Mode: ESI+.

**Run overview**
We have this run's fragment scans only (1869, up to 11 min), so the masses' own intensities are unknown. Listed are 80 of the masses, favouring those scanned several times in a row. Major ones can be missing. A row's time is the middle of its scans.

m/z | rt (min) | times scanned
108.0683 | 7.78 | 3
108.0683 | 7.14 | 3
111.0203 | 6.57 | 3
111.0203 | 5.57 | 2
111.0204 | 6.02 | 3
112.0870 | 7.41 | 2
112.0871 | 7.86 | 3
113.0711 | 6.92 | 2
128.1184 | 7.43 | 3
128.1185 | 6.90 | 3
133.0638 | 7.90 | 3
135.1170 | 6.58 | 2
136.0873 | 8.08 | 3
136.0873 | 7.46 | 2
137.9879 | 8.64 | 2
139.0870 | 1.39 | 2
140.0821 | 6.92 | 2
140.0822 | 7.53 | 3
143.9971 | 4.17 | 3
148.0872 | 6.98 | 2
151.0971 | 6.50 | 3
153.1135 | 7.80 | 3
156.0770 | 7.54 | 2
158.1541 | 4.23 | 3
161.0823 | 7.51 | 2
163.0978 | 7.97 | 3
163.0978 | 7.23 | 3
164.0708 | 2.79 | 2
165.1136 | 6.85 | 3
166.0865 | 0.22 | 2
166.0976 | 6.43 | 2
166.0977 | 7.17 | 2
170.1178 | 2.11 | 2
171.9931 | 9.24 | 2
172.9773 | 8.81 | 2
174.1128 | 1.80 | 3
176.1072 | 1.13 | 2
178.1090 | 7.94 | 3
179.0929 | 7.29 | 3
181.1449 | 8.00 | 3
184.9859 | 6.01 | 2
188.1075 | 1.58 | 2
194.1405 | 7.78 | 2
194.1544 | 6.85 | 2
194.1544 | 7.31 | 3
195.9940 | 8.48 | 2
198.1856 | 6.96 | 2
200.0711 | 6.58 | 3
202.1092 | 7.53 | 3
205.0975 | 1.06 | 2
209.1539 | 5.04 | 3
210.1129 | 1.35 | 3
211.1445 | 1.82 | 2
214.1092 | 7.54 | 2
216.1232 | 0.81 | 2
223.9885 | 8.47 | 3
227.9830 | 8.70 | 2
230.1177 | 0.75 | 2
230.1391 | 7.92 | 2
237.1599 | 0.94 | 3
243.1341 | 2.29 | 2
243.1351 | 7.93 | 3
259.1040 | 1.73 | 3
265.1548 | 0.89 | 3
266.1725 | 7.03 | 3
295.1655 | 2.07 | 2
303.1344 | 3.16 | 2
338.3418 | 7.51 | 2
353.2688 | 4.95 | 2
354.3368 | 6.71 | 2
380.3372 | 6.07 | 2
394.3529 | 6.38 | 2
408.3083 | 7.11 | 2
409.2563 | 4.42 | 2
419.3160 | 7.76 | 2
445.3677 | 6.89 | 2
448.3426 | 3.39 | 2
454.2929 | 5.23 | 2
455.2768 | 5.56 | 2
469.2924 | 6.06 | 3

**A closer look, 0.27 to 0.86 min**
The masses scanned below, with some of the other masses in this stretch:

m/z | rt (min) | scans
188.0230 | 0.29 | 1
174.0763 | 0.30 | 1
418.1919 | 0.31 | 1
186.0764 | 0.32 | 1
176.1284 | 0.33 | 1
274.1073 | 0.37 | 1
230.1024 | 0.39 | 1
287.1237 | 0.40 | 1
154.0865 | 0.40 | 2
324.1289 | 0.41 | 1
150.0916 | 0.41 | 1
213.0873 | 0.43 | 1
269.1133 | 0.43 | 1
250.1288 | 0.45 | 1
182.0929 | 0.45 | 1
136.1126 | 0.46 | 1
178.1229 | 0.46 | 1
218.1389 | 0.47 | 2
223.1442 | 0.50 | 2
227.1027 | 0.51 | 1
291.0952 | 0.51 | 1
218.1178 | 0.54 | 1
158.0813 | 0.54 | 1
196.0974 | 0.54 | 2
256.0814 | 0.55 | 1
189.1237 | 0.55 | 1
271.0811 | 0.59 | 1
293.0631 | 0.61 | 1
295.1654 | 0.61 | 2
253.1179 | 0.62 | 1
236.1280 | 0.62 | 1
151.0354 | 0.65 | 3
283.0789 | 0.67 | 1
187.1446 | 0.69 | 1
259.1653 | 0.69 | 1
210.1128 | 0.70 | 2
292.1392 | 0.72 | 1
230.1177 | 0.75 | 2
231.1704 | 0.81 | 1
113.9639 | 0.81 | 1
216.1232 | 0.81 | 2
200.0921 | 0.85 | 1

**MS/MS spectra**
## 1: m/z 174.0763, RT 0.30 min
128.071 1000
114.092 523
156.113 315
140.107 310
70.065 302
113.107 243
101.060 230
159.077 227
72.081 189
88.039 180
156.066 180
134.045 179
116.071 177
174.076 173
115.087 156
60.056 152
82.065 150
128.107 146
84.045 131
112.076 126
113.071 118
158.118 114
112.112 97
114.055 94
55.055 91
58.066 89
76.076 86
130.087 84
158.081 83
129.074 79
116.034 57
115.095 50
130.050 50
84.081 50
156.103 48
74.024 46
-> Ion C7H12NO4+, likely [M+H]+ of C7H11NO4; structure open.
Peak assignments: 55.055 = C4H7+ (C3H5NO4 lost); 58.066 = C3H8N+ (C4H4O4 lost); 70.065 = C4H8N+ (C3H4O4 lost); 72.081 = C4H10N+ (C3H2O4 lost); 74.024 = C2H4NO2+ (C5H8O2 lost); 76.076 = C3H10NO+ (C4H2O3 lost); 82.065 = C5H8N+ (C2H4O4 lost); 84.045 = C4H6NO+ (C3H6O3 lost); 84.081 = C5H10N+ (C2H2O4 lost); 88.039 = C3H6NO2+ (C4H6O2 lost); 101.060 = C5H9O2+ (C2H3NO2 lost); 112.076 = C6H10NO+ (CH2O3 lost); 114.055 = C5H8NO2+ (C2H4O2 lost); 116.034 = C4H6NO3+ (C3H6O lost); 116.071 = C5H10NO2+ (C2H2O2 lost); 128.071 = C6H10NO2+ (CH2O2 lost); 130.050 = C5H8NO3+ (C2H4O lost); 130.087 = C6H12NO2+ (CO2 lost); 134.045 = C4H8NO4+ (C3H4 lost); 156.066 = C7H10NO3+ (H2O lost); 174.076 = C7H12NO4+ precursor

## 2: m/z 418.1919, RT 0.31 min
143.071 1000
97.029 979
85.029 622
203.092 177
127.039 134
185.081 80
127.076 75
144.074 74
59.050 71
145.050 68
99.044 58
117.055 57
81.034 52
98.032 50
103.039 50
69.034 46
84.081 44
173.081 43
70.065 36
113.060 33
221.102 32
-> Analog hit: Palatinose | OCC1OC(OCC2OC(O)(CO)C(O)C2O)C(O)C(O)C1O | [M+NH4]+ | delta +58.0419 | +C3H6O. Likely C15H28O12, observed as [M+NH4]+. The link is tentative.
Peak assignments: 69.034 = C4H5O+; 81.034 = C5H5O+; 85.029 = C4H5O2+; 97.029 = C5H5O2+; 99.044 = C5H7O2+; 103.039 = C4H7O3+; 113.060 = C6H9O2+; 127.039 = C6H7O3+; 127.076 = C7H11O2+; 143.071 = C7H11O3+; 145.050 = C6H9O4+; 173.081 = C8H13O4+; 185.081 = C9H13O4+; 203.092 = C9H15O5+; 221.102 = C9H17O6+ (C6H15NO6 lost)

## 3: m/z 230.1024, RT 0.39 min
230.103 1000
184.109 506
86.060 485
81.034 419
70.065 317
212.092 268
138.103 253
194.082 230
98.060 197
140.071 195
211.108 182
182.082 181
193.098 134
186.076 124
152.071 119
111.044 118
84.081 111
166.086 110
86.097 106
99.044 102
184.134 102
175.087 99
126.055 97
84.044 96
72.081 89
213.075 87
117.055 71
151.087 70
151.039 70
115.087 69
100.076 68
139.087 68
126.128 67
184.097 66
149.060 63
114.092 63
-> Ion formula C10H16NO5+; adduct and structure open.
Peak assignments: 70.065 = C4H8N+ (C6H8O5 lost); 72.081 = C4H10N+ (C6H6O5 lost); 81.034 = C5H5O+ (C5H11NO4 lost); 84.044 = C4H6NO+ (C6H10O4 lost); 84.081 = C5H10N+ (C5H6O5 lost); 86.060 = C4H8NO+ (C6H8O4 lost); 86.097 = C5H12N+ (C5H4O5 lost); 98.060 = C5H8NO+ (C5H8O4 lost); 99.044 = C5H7O2+ (C5H9NO3 lost); 100.076 = C5H10NO+ (C5H6O4 lost); 111.044 = C6H7O2+ (C4H9NO3 lost); 114.092 = C6H12NO+ (C4H4O4 lost); 117.055 = C5H9O3+ (C5H7NO2 lost); 126.055 = C6H8NO2+ (C4H8O3 lost); 140.071 = C7H10NO2+ (C3H6O3 lost); 149.060 = C9H9O2+; 151.039 = C8H7O3+; 152.071 = C8H10NO2+ (C2H6O3 lost); 166.086 = C9H12NO2+ (CH2O2 + H2O lost); 182.082 = C9H12NO3+ (CH4O2 lost); 184.097 = C9H14NO3+ (CH2O2 lost); 186.076 = C8H12NO4+ (C2H4O lost); 194.082 = C10H12NO3+ (2 H2O lost); 212.092 = C10H14NO4+ (H2O lost); 213.075 = C10H13O5+ (NH3 lost); 230.103 = C10H16NO5+ precursor

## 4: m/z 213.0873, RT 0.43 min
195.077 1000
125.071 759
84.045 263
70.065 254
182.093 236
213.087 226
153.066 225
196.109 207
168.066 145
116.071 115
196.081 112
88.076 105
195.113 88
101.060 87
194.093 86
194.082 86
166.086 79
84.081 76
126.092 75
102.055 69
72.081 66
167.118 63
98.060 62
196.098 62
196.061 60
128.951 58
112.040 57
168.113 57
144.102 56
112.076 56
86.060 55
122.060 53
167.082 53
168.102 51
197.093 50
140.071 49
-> Ion C9H13N2O4+, likely [M+H]+ of C9H12N2O4; structure open.
Structure candidates for C9H12N2O4 [M+H]+, most likely first: O=C(O)CC1NC(=O)C2CCCN2C1=O, p=12%; not listed, p=88%
Peak assignments: 70.065 = C4H8N+ (C5H5NO4 lost); 72.081 = C4H10N+ (C5H3NO4 lost); 84.045 = C4H6NO+ (C5H7NO3 lost); 84.081 = C5H10N+ (C4H3NO4 lost); 86.060 = C4H8NO+ (C5H5NO3 lost); 88.076 = C4H10NO+ (C5H3NO3 lost); 98.060 = C5H8NO+ (C4H5NO3 lost); 101.060 = C5H9O2+ (C4H4N2O2 lost); 102.055 = C4H8NO2+ (C5H5NO2 lost); 112.040 = C5H6NO2+ (C4H7NO2 lost); 112.076 = C6H10NO+ (C3H3NO3 lost); 116.071 = C5H10NO2+ (C4H3NO2 lost); 122.060 = C7H8NO+ (C2H5NO3 lost); 125.071 = C6H9N2O+ (C3H4O3 lost); 126.092 = C7H12NO+ (C2HNO3 lost); 140.071 = C7H10NO2+ (C2H3NO2 lost); 153.066 = C7H9N2O2+ (C2H4O2 lost); 167.082 = C8H11N2O2+ (CH2O2 lost); 168.066 = C8H10NO3+ (CH3NO lost); 195.077 = C9H11N2O3+ (H2O lost); 196.061 = C9H10NO4+ (NH3 lost); 213.087 = C9H13N2O4+ precursor

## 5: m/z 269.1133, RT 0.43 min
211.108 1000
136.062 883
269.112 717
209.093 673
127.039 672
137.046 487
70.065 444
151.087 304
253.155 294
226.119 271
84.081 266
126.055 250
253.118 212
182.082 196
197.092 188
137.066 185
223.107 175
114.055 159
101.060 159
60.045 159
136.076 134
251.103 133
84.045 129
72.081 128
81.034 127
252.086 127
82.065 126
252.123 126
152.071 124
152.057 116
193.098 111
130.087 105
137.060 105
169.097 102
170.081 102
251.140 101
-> [M+H]+ of C12H16N2O5; probably Ser-Tyr, NC(CO)C(=O)NC(Cc1ccc(O)cc1)C(=O)O or a near isomer. Class: Carboxylic acids and derivatives.
Structure candidates for C12H16N2O5 [M+H]+, most likely first: Ser-Tyr, NC(CO)C(=O)NC(Cc1ccc(O)cc1)C(=O)O, p=26%; not listed, p=74%
Peak assignments: 60.045 = C2H6NO+; 70.065 = C4H8N+ (C8H9NO5 lost); 72.081 = C4H10N+ (C8H7NO5 lost); 81.034 = C5H5O+ (C7H12N2O4 lost); 82.065 = C5H8N+ (C7H9NO5 lost); 84.045 = C4H6NO+ (C8H11NO4 lost); 84.081 = C5H10N+ (C7H7NO5 lost); 101.060 = C5H9O2+ (C7H8N2O3 lost); 114.055 = C5H8NO2+ (C7H9NO3 lost); 126.055 = C6H8NO2+ (C6H9NO3 lost); 127.039 = C6H7O3+ (C6H10N2O2 lost); 130.087 = C6H12NO2+ (C6H5NO3 lost); 136.076 = C8H10NO+ (C4H7NO4 lost); 137.060 = C8H9O2+ (C4H8N2O3 lost); 151.087 = C8H11N2O+ (C4H6O4 lost); 152.071 = C8H10NO2+ (C4H7NO3 lost); 169.097 = C8H13N2O2+ (C4H4O3 lost); 170.081 = C8H12NO3+ (C4H5NO2 lost); 182.082 = C9H12NO3+ (C3H5NO2 lost); 193.098 = C10H13N2O2+ (C2H4O3 lost); 197.092 = C9H13N2O3+ (C3H4O2 lost); 209.093 = C10H13N2O3+ (C2H4O2 lost); 211.108 = C10H15N2O3+ (C2H2O2 lost); 223.107 = C11H15N2O3+ (CH2O2 lost); 251.103 = C12H15N2O4+ (H2O lost); 252.086 = C12H14NO5+ (NH3 lost); 269.112 = C12H17N2O5+ precursor

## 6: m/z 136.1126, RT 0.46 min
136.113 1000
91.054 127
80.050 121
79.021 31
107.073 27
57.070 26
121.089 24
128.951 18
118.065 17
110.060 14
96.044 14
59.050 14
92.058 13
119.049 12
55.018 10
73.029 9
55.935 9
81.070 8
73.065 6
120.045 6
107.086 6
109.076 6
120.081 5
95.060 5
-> Ion formula C9H14N+; adduct and structure open.
Peak assignments: 57.070 = C4H9+ (C5H5N lost); 80.050 = C5H6N+ (C4H8 lost); 81.070 = C6H9+ (C3H5N lost); 91.054 = C7H7+ (C2H7N lost); 107.073 = C7H9N+•; 107.086 = C8H11+ (CH3N lost); 120.081 = C8H10N+ (CH4 lost); 121.089 = C8H11N+•; 136.113 = C9H14N+ precursor

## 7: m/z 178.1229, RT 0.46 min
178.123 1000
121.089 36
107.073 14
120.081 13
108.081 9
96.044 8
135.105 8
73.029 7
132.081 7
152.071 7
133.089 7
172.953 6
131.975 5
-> Ion formula C11H16NO+; adduct and structure open.
Peak assignments: 96.044 = C5H6NO+ (C6H10 lost); 107.073 = C7H9N+•; 108.081 = C7H10N+ (C4H6O lost); 120.081 = C8H10N+ (C3H6O lost); 121.089 = C8H11N+•; 132.081 = C9H10N+ (C2H6O lost); 133.089 = C9H11N+•; 135.105 = C9H13N+•; 178.123 = C11H16NO+ precursor

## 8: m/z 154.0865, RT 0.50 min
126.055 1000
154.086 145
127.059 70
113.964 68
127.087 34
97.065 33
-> Ion formula C8H12NO2+; adduct and structure open.
Peak assignments: 126.055 = C6H8NO2+ (C2H4 lost); 154.086 = C8H12NO2+ precursor

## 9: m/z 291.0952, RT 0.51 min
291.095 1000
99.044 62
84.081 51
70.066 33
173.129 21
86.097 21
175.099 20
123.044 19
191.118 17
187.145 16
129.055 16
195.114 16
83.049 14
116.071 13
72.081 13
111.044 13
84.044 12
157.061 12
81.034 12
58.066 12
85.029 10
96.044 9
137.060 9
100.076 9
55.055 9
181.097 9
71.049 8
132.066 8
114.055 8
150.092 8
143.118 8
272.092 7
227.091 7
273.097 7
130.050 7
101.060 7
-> Comes out with scan 5, and the two masses fit one molecule, C12H16N2O5, as [M+H]+ there and [M+Na]+ here. The ion is then C12H16N2NaO5+.
Peak assignments: 55.055 = C4H7+; 58.066 = C3H8N+; 70.066 = C4H8N+; 71.049 = C4H7O+; 72.081 = C4H10N+; 81.034 = C5H5O+; 83.049 = C5H7O+; 84.044 = C4H6NO+; 84.081 = C5H10N+; 85.029 = C4H5O2+; 86.097 = C5H12N+; 96.044 = C5H6NO+ (C7H10NNaO4 lost); 99.044 = C5H7O2+ (C7H9N2NaO3 lost); 100.076 = C5H10NO+ (C7H6NNaO4 lost); 101.060 = C5H9O2+ (C7H7N2NaO3 lost); 111.044 = C6H7O2+ (C6H9N2NaO3 lost); 114.055 = C5H8NO2+ (C7H8NNaO3 lost); 116.071 = C5H10NO2+ (C7H6NNaO3 lost); 123.044 = C7H7O2+ (C5H9N2NaO3 lost); 129.055 = C6H9O3+ (C6H7N2NaO2 lost); 130.050 = C5H8NO3+ (C7H8NNaO2 lost); 132.066 = C5H10NO3+ (C7H6NNaO2 lost); 137.060 = C8H9O2+ (C4H7N2NaO3 lost); 150.092 = C9H12NO+ (C3H4NNaO4 lost); 157.061 = C6H9N2O3+ (C6H7NaO2 lost); 175.099 = C11H13NO+•; 181.097 = C9H13N2O2+ (C3H3NaO3 lost); 195.114 = C10H15N2O2+ (C2HNaO3 lost); 227.091 = C11H15O5+ (CHN2Na lost); 291.095 = C12H16N2NaO5+ precursor

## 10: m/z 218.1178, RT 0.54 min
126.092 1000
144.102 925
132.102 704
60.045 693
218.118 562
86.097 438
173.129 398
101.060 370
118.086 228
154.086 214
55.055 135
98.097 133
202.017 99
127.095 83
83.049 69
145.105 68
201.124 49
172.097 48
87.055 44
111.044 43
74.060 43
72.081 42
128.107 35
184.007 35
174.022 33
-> Tentative composition C13H16NO2+.
Peak assignments: 55.055 = C4H7+ (C9H9NO2 lost); 60.045 = C2H6NO+ (C11H10O lost); 72.081 = C4H10N+ (C9H6O2 lost); 74.060 = C3H8NO+ (C10H8O lost); 83.049 = C5H7O+ (C8H9NO lost); 86.097 = C5H12N+ (C8H4O2 lost); 98.097 = C6H12N+ (C7H4O2 lost); 101.060 = C5H9O2+ (C8H7N lost); 111.044 = C6H7O2+ (C7H9N lost); 118.086 = C5H12NO2+ (C8H4 lost); 126.092 = C7H12NO+ (C6H4O lost); 154.086 = C8H12NO2+ (C5H4 lost); 218.118 = C13H16NO2+ precursor

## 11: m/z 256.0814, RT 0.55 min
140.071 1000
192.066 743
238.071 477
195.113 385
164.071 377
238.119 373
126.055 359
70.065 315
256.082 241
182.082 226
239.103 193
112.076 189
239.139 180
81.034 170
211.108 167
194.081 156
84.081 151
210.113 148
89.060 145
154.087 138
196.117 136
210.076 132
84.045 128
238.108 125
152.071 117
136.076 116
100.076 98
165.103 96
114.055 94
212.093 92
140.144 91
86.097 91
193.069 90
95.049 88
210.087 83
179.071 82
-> Ion C11H14NO6+, likely [M+H]+ of C11H13NO6; structure open.
Structure candidates for C11H13NO6 [M+H]+, most likely first: 2-(3,4-dimethyl-2,5-dioxopyrrol-1-yl)pentanedioic acid, CC1=C(C)C(=O)N(C(CCC(=O)O)C(=O)O)C1=O, p=18%; not listed, p=82%
Peak assignments: 70.065 = C4H8N+ (C7H6O6 lost); 81.034 = C5H5O+ (C6H9NO5 lost); 84.045 = C4H6NO+ (C7H8O5 lost); 84.081 = C5H10N+ (C6H4O6 lost); 89.060 = C4H9O2+ (C7H5NO4 lost); 95.049 = C6H7O+ (C5H7NO5 lost); 100.076 = C5H10NO+ (C6H4O5 lost); 112.076 = C6H10NO+ (C5H4O5 lost); 114.055 = C5H8NO2+ (C6H6O4 lost); 126.055 = C6H8NO2+ (C5H6O4 lost); 136.076 = C8H10NO+ (C3H4O5 lost); 140.071 = C7H10NO2+ (C4H4O4 lost); 152.071 = C8H10NO2+ (C3H4O4 lost); 154.087 = C8H12NO2+ (C3H2O4 lost); 164.071 = C9H10NO2+ (C2H4O4 lost); 179.071 = C10H11O3+ (CH3NO3 lost); 182.082 = C9H12NO3+ (C2H2O3 lost); 192.066 = C10H10NO3+ (CH2O2 + H2O lost); 194.081 = C10H12NO3+ (CH2O3 lost); 210.076 = C10H12NO4+ (CH2O2 lost); 212.093 = C10H14NO4+ (CO2 lost); 238.071 = C11H12NO5+ (H2O lost); 256.082 = C11H14NO6+ precursor

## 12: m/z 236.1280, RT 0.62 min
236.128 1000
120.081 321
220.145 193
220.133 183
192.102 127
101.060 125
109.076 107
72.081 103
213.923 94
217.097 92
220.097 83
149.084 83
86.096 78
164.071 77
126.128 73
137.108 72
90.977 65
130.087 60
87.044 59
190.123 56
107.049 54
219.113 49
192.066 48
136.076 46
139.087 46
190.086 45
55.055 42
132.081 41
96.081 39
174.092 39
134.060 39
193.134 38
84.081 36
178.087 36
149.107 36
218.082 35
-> Ion C13H18NO3+, likely [M+H]+ of C13H17NO3; structure open.
Peak assignments: 55.055 = C4H7+ (C9H11NO3 lost); 72.081 = C4H10N+ (C9H8O3 lost); 84.081 = C5H10N+ (C8H8O3 lost); 86.096 = C5H12N+ (C8H6O3 lost); 87.044 = C4H7O2+ (C9H11NO lost); 96.081 = C6H10N+ (C7H8O3 lost); 101.060 = C5H9O2+ (C8H9NO lost); 107.049 = C7H7O+ (C6H11NO2 lost); 120.081 = C8H10N+ (C5H8O3 lost); 130.087 = C6H12NO2+ (C7H6O lost); 132.081 = C9H10N+ (C4H8O3 lost); 134.060 = C8H8NO+ (C5H10O2 lost); 136.076 = C8H10NO+ (C5H8O2 lost); 149.084 = C9H11NO+•; 164.071 = C9H10NO2+ (C4H8O lost); 174.092 = C11H12NO+ (C2H6O2 lost); 178.087 = C10H12NO2+ (C3H6O lost); 190.086 = C11H12NO2+ (C2H6O lost); 190.123 = C12H16NO+ (CH2O2 lost); 192.066 = C10H10NO3+ (C3H8 lost); 192.102 = C11H14NO2+ (C2H4O lost); 220.097 = C12H14NO3+ (CH4 lost); 236.128 = C13H18NO3+ precursor

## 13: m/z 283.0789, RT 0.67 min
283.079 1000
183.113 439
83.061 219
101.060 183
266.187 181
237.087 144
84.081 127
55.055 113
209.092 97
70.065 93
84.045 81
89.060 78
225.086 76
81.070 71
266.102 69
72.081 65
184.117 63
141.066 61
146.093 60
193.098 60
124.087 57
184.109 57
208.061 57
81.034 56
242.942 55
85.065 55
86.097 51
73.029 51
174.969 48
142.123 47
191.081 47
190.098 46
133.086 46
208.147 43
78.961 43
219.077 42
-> Low-mass fragments fit 146.093 C5H12N3O2+, 141.066 C6H9N2O2+, 133.086 C6H13O3+, 124.087 C6H10N3+, 101.060 C5H9O2+, 89.060 C4H9O2+, 85.065 C5H9O+, 84.045 C4H6NO+, 83.061 C4H7N2+, 81.070 C6H9+, 81.034 C5H5O+, 73.029 C3H5O2+, 72.081 C4H10N+, 70.065 C4H8N+, 55.055 C4H7+. No confident formula. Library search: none.

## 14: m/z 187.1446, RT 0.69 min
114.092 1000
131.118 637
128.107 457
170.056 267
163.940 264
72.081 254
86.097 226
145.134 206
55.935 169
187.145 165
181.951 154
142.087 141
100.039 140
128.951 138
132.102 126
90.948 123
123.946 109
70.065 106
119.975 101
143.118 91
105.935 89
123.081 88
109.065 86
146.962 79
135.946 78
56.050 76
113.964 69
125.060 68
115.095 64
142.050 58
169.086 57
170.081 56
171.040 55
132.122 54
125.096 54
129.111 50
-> Ion C9H19N2O2+, likely [M+H]+ of C9H18N2O2; structure open. Class: Carboxylic acids and derivatives.
Structure candidates for C9H18N2O2 [M+H]+, most likely first: N-(4-acetamidobutyl)propanamide, CCC(=O)NCCCCNC(C)=O (in silico), p=21%; not listed, p=79%
Peak assignments: 56.050 = C3H6N+ (C6H13NO2 lost); 70.065 = C4H8N+ (C5H11NO2 lost); 72.081 = C4H10N+ (C5H9NO2 lost); 86.097 = C5H12N+ (C4H7NO2 lost); 100.039 = C4H6NO2+ (C5H13N lost); 109.065 = C7H9O+; 114.092 = C6H12NO+ (C3H7NO lost); 123.081 = C8H11O+; 125.096 = C8H13O+ (CH6N2O lost); 128.107 = C7H14NO+ (C2H5NO lost); 131.118 = C6H15N2O+ (C3H4O lost); 132.102 = C6H14NO2+ (C3H5N lost); 142.087 = C7H12NO2+ (C2H7N lost); 143.118 = C7H15N2O+ (C2H4O lost); 145.134 = C7H17N2O+ (C2H2O lost); 187.145 = C9H19N2O2+ precursor

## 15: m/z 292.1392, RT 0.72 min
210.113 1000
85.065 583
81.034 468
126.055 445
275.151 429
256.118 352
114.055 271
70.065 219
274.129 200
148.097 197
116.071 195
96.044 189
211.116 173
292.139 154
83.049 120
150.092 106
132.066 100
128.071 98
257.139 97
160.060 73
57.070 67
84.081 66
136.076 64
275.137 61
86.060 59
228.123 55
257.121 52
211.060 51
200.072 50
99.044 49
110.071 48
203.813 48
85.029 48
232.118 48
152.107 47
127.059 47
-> Ion C12H22NO7+, likely [M+H]+ of C12H21NO7; structure open.
Peak assignments: 57.070 = C4H9+; 70.065 = C4H8N+; 81.034 = C5H5O+; 83.049 = C5H7O+; 84.081 = C5H10N+; 85.029 = C4H5O2+; 85.065 = C5H9O+; 86.060 = C4H8NO+; 96.044 = C5H6NO+ (C7H16O6 lost); 99.044 = C5H7O2+ (C7H15NO5 lost); 114.055 = C5H8NO2+ (C7H14O5 lost); 116.071 = C5H10NO2+ (C7H12O5 lost); 126.055 = C6H8NO2+ (C6H14O5 lost); 128.071 = C6H10NO2+ (C6H12O5 lost); 132.066 = C5H10NO3+ (C7H12O4 lost); 136.076 = C8H10NO+; 148.097 = C6H14NO3+ (C6H8O4 lost); 150.092 = C9H12NO+; 152.107 = C9H14NO+ (C3H8O6 lost); 160.060 = C6H10NO4+ (C6H12O3 lost); 210.113 = C11H16NO3+; 211.060 = C10H11O5+; 228.123 = C11H18NO4+ (CH2O2 + H2O lost); 232.118 = C10H18NO5+ (C2H4O2 lost); 256.118 = C12H18NO5+ (2 H2O lost); 274.129 = C12H20NO6+ (H2O lost); 292.139 = C12H22NO7+ precursor

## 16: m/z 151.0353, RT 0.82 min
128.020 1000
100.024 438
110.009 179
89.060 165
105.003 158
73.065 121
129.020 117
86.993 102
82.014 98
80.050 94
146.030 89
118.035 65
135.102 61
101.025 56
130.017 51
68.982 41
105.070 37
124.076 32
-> Reads as magnesium adduct ion (MgC5H7N2O2+).

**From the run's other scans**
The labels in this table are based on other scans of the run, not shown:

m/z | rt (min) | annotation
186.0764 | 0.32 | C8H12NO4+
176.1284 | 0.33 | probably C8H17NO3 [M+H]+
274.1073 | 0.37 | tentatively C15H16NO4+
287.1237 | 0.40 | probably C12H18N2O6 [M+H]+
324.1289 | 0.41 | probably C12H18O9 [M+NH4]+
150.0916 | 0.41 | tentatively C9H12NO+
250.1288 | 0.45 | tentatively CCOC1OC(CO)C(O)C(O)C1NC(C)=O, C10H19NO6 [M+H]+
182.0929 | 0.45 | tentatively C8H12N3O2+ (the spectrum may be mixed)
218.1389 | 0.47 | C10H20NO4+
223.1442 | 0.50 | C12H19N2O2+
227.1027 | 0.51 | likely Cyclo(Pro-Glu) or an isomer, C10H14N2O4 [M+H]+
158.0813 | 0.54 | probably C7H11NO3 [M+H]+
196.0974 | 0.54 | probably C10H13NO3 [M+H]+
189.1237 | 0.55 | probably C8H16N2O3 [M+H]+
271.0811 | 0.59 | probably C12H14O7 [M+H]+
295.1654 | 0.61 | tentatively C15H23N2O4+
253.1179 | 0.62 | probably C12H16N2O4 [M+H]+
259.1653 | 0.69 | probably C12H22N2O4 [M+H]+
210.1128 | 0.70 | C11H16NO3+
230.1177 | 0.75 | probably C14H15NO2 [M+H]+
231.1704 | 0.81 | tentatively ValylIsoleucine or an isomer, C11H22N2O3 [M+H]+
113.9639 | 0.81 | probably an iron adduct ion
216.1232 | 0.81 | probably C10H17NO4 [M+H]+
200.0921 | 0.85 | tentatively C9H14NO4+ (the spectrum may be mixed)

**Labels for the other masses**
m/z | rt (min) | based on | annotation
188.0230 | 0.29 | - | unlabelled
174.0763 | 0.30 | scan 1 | probably C7H11NO4 [M+H]+
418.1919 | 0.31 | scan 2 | probably C15H28O12 [M+NH4]+
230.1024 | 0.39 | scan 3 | C10H16NO5+
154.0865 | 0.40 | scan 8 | C8H12NO2+
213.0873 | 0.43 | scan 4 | probably C9H12N2O4 [M+H]+
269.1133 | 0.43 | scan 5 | likely Ser-Tyr or an isomer, C12H16N2O5 [M+H]+
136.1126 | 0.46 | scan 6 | C9H14N+
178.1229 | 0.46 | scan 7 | C11H16NO+
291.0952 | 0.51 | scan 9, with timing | probably [M+Na]+ of the molecule that gives 269.1133 (likely Ser-Tyr or an isomer)
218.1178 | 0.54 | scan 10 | tentatively C13H16NO2+
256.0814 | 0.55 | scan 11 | probably C11H13NO6 [M+H]+
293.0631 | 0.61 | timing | probably [M+Na]+ of the molecule that gives 271.0811 (C12H14O7)
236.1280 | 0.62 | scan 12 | probably C13H17NO3 [M+H]+
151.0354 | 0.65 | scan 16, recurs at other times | probably a magnesium adduct ion (perhaps background, or a peak's tail)
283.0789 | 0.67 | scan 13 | unlabelled
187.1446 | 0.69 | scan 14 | probably C9H18N2O2 [M+H]+
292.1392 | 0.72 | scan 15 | probably C12H21NO7 [M+H]+

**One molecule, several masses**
- At 0.43 min, 2 masses probably come from one molecule, likely Ser-Tyr or an isomer (C12H16N2O5): 269.1133 [M+H]+ and 291.0952 [M+Na]+.
- At 0.59 min, 2 masses probably come from one molecule, C12H14O7: 271.0811 [M+H]+ and 293.0631 [M+Na]+.